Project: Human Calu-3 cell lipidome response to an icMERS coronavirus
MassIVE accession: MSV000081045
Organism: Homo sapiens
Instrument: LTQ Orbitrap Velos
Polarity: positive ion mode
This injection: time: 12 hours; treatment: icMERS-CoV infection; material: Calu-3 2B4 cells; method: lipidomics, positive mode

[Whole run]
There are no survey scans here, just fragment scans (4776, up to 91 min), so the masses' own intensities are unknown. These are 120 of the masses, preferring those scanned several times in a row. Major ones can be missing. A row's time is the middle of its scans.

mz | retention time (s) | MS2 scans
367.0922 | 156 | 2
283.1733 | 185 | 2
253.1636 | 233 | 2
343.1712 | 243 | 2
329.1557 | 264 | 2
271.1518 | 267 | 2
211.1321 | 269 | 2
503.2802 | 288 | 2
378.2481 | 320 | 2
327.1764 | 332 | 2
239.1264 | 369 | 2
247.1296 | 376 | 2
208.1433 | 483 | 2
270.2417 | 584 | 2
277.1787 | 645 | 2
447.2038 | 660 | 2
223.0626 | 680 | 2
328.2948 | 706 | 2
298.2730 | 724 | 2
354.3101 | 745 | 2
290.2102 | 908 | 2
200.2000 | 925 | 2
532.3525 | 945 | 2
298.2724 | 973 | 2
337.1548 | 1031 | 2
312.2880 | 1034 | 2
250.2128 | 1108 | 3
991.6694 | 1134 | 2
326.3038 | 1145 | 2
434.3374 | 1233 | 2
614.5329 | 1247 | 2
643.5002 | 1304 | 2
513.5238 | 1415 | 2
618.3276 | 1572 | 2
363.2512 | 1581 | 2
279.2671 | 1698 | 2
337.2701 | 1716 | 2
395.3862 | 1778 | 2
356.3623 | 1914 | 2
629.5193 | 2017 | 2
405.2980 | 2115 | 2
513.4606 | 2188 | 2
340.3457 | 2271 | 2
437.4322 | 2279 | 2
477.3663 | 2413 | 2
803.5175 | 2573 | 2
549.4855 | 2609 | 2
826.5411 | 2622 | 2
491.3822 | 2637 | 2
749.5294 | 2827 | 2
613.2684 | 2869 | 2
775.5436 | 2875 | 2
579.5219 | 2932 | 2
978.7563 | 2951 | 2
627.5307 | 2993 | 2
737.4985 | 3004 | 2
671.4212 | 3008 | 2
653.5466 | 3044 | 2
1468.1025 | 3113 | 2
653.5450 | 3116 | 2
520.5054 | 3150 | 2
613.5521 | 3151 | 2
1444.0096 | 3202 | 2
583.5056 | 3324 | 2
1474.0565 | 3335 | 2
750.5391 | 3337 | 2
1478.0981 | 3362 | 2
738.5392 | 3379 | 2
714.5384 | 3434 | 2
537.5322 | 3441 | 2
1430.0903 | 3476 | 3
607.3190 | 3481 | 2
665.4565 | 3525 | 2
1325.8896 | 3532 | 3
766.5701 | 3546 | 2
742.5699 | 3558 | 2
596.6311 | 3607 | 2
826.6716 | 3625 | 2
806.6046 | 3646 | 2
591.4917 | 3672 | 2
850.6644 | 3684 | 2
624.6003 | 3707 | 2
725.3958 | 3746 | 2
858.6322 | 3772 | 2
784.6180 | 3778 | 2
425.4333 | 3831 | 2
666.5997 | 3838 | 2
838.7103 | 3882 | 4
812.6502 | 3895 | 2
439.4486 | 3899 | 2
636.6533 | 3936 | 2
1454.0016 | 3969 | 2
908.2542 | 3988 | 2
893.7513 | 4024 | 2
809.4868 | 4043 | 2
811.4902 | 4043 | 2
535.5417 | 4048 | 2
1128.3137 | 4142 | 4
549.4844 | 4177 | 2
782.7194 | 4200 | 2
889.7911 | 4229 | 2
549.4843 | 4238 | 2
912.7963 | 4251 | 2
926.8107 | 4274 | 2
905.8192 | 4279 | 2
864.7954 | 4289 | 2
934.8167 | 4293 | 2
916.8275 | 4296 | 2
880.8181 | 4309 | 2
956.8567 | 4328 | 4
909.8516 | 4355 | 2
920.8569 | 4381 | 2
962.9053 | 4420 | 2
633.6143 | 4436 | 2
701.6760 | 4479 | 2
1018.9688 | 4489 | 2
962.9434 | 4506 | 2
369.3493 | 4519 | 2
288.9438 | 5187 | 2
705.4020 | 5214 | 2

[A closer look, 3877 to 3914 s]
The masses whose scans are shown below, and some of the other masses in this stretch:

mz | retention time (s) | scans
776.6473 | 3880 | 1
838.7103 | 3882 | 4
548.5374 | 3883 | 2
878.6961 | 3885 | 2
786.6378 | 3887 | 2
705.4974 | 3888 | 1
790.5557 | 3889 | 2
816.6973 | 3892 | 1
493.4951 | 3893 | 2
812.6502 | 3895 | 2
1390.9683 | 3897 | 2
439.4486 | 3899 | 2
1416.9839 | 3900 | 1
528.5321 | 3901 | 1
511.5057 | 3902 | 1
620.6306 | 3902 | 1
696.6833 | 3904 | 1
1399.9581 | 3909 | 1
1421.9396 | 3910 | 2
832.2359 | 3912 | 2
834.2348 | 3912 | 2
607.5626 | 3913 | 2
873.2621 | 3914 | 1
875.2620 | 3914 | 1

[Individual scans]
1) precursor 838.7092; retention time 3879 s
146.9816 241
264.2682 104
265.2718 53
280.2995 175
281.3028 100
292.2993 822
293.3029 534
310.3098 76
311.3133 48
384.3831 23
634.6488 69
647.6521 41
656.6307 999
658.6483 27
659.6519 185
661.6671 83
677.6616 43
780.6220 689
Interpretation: A weak lead: HexCer 44:2;O2, C50H95NO8, [M+H]+. (p = 0.57).
Fragment ions: 264.2682 C18H34N+; 280.2995 C19H38N+; 292.2993 C20H38N+; 310.3098 C20H40NO+; 634.6488 C42H84NO2+; 677.6616 C48H85O+

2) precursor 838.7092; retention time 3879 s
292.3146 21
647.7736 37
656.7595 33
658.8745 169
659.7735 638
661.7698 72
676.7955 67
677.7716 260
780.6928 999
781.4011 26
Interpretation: Composition C50H96NO8+; not identified further. This scan alone may not settle the call. Much of the strong signal is not assigned to this ion.

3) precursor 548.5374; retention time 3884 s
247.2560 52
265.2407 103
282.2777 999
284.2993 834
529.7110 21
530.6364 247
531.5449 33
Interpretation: A weak lead: Cer 36:1;O2, C36H71NO3, [M+H-H2O]+. (p = 0.64).
Fragment ions: 282.2777 C18H36NO+

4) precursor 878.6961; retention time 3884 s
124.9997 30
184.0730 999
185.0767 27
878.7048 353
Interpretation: C52H97NO7P+; most likely C52H96NO7P as [M+H]+. No structure assigned. This scan alone may not settle the call. (p = 0.75).
Fragment ions: 184.0730 C5H15NO4P+; 878.7048 C52H97NO7P+ precursor

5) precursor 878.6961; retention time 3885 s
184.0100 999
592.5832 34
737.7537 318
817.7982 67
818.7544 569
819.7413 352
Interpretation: Ion formula probably C52H97NO7P+. This scan alone may not settle the call.

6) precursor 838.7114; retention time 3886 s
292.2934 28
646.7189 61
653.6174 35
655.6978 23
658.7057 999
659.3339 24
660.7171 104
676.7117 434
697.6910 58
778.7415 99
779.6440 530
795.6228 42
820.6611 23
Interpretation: Composition C50H96NO8+; not identified further. This scan alone may not settle the call.

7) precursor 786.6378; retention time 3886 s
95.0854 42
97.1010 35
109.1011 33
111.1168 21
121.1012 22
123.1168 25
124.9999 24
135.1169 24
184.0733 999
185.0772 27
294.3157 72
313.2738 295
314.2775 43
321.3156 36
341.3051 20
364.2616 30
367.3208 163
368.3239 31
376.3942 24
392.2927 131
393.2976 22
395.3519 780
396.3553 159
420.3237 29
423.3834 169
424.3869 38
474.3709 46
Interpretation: A weak lead: PE O-40:2, C45H88NO7P, [M+H]+. (p = 0.55).
Fragment ions: 95.0854 C7H11+; 184.0733 C5H15NO4P+; 294.3157 C20H40N+; 313.2738 C19H37O3+; 367.3208 C23H43O3+; 395.3519 C25H47O3+; 423.3834 C27H51O3+; 474.3709 C26H53NO4P+

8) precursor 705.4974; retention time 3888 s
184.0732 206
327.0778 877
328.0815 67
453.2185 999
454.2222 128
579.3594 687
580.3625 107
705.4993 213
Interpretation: Ion formula probably C45H70O4P+. (p = 0.67).
Candidates for C45H69O4P [M+H]+, with the chance of each: tris(2-nonylphenyl) phosphate, CCCCCCCCCc1ccccc1OP(=O)(Oc1ccccc1CCCCCCCCC)Oc1ccccc1CCCCCCCCC (0.09); tris[2-(7-methyloctyl)phenyl] phosphate, CC(C)CCCCCCc1ccccc1OP(=O)(Oc1ccccc1CCCCCCC(C)C)Oc1ccccc1CCCCCCC(C)C (0.07); tris(4-nonylphenyl) phosphate, CCCCCCCCCc1ccc(OP(=O)(Oc2ccc(CCCCCCCCC)cc2)Oc2ccc(CCCCCCCCC)cc2)cc1 (0.07); CCCCCCC(C)(C)c1ccc(OP(=O)(Oc2ccc(C(C)(C)CCCCCC)cc2)Oc2ccc(C(C)(C)CCCCCC)cc2)cc1 (in silico) (0.04); none of these (0.73)
Fragment ions: 327.0778 C18H16O4P+; 453.2185 C27H34O4P+; 579.3594 C36H52O4P+; 705.4993 C45H70O4P+ precursor

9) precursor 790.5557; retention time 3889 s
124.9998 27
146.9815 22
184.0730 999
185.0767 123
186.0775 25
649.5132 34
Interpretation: C42H81NO10P+; most likely C42H80NO10P as [M+H]+. No structure assigned. This scan alone may not settle the call. (p = 0.86).
Fragment ions: 184.0730 C5H15NO4P+

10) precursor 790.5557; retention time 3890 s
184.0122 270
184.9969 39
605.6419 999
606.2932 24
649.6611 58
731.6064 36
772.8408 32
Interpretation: Composition C42H81NO10P+; not identified further. This scan alone may not settle the call. Much of the strong signal is not assigned to this ion.

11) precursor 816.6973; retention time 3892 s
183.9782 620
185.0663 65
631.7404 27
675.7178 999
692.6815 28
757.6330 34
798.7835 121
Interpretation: Ion formula probably C47H96N2O6P+. What was isolated is the M+1 isotope of that ion.

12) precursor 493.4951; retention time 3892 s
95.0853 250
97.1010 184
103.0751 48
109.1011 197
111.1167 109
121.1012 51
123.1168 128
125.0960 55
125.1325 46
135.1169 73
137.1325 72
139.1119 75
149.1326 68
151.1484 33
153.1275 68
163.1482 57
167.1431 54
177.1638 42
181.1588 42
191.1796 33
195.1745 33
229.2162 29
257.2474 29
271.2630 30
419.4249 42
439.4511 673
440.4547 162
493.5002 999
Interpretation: Ion formula probably C33H65O2+. This scan alone may not settle the call. (p = 0.72).
Fragment ions: 95.0853 C7H11+; 97.1010 C7H13+; 103.0751 C5H11O2+; 109.1011 C8H13+; 111.1167 C8H15+; 121.1012 C9H13+; 123.1168 C9H15+; 125.0960 C8H13O+; 125.1325 C9H17+; 135.1169 C10H15+; 137.1325 C10H17+; 139.1119 C9H15O+; 149.1326 C11H17+; 151.1484 C11H19+; 153.1275 C10H17O+; 163.1482 C12H19+; 167.1431 C11H19O+; 177.1638 C13H21+; 181.1588 C12H21O+; 191.1796 C14H23+; 195.1745 C13H23O+; 229.2162 C14H29O2+; 257.2474 C16H33O2+; 271.2630 C17H35O2+; 419.4249 C29H55O+ (loss of C4H10O); 439.4511 C29H59O2+ (loss of C4H6); 493.5002 C33H65O2+ precursor

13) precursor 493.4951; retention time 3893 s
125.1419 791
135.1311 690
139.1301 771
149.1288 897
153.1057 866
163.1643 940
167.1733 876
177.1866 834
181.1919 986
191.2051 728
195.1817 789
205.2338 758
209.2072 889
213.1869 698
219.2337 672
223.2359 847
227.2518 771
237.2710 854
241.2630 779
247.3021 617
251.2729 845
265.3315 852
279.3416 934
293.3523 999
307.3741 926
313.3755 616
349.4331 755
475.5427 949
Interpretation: Ion formula probably C33H65O2+. This scan alone may not settle the call.

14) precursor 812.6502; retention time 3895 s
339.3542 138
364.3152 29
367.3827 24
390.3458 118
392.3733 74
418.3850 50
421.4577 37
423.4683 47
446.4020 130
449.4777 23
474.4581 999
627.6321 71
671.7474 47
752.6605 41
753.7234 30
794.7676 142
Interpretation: Composition C47H91NO7P+; not identified further. This scan alone may not settle the call.

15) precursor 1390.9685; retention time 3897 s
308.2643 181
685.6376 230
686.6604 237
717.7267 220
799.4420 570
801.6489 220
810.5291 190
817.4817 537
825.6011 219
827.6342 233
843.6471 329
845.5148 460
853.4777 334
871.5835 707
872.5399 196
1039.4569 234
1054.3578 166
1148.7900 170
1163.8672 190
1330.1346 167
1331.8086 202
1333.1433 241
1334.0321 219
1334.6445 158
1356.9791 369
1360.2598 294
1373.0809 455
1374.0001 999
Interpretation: Ion formula probably C75H142NO17P2+. Much of the strong signal is not assigned to this ion.

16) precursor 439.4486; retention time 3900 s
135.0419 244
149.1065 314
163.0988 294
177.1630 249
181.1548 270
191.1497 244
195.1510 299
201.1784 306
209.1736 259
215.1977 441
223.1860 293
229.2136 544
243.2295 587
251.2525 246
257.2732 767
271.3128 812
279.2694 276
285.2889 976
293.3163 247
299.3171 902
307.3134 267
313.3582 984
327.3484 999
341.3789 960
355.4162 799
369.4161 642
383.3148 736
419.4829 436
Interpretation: Ion formula probably C29H59O2+. Much of the strong signal is not assigned to this ion.

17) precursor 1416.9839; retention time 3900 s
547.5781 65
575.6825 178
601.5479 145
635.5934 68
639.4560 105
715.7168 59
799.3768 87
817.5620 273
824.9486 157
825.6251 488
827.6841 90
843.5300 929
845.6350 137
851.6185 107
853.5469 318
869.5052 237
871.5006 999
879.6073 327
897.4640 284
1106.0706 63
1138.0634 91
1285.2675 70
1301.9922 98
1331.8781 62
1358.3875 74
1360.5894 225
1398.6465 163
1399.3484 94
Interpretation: Ion formula probably C77H144NO17P2+. Much of the strong signal is not assigned to this ion.

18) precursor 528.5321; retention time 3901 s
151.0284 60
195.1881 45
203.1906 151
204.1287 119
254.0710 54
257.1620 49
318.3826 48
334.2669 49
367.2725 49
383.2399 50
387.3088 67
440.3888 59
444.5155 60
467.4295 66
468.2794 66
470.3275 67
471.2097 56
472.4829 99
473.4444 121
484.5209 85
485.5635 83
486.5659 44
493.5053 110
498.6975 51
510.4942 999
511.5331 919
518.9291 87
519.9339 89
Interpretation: Ion formula probably C33H70NO3+.

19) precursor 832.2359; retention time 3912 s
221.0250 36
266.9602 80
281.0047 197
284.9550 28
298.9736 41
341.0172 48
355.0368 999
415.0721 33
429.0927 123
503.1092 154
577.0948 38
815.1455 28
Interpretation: Reads as siloxane background ion. This scan alone may not settle the call. (p = 0.93)

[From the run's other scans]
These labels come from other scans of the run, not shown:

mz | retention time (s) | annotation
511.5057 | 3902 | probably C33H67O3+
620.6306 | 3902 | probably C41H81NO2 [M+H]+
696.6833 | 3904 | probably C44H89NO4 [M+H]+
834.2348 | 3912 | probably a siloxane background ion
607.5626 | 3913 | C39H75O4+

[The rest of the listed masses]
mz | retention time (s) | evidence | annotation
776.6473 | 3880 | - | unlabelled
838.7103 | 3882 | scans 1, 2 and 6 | tentatively HexCer 44:2;O2, C50H95NO8 [M+H]+
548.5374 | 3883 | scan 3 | tentatively Cer 36:1;O2, C36H71NO3 [M+H-H2O]+
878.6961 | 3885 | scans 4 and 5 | probably C52H96NO7P [M+H]+
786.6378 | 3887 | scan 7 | tentatively PE O-40:2, C45H88NO7P [M+H]+
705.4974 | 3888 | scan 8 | tentatively C45H70O4P+
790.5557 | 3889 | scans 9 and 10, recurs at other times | probably C42H80NO10P [M+H]+ (perhaps background, or a peak's tail)
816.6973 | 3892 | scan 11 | perhaps an isotope peak of C47H96N2O6P+
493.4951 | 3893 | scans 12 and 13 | tentatively C33H65O2+
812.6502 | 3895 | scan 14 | probably C47H91NO7P+
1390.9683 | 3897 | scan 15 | tentatively C75H142NO17P2+ (the spectrum may be mixed)
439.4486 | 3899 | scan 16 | tentatively C29H59O2+ (the spectrum may be mixed)
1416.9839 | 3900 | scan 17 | tentatively C77H144NO17P2+ (the spectrum may be mixed)
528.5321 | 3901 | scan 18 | tentatively C33H70NO3+
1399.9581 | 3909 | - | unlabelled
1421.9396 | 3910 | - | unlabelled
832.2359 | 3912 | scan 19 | probably a siloxane background ion
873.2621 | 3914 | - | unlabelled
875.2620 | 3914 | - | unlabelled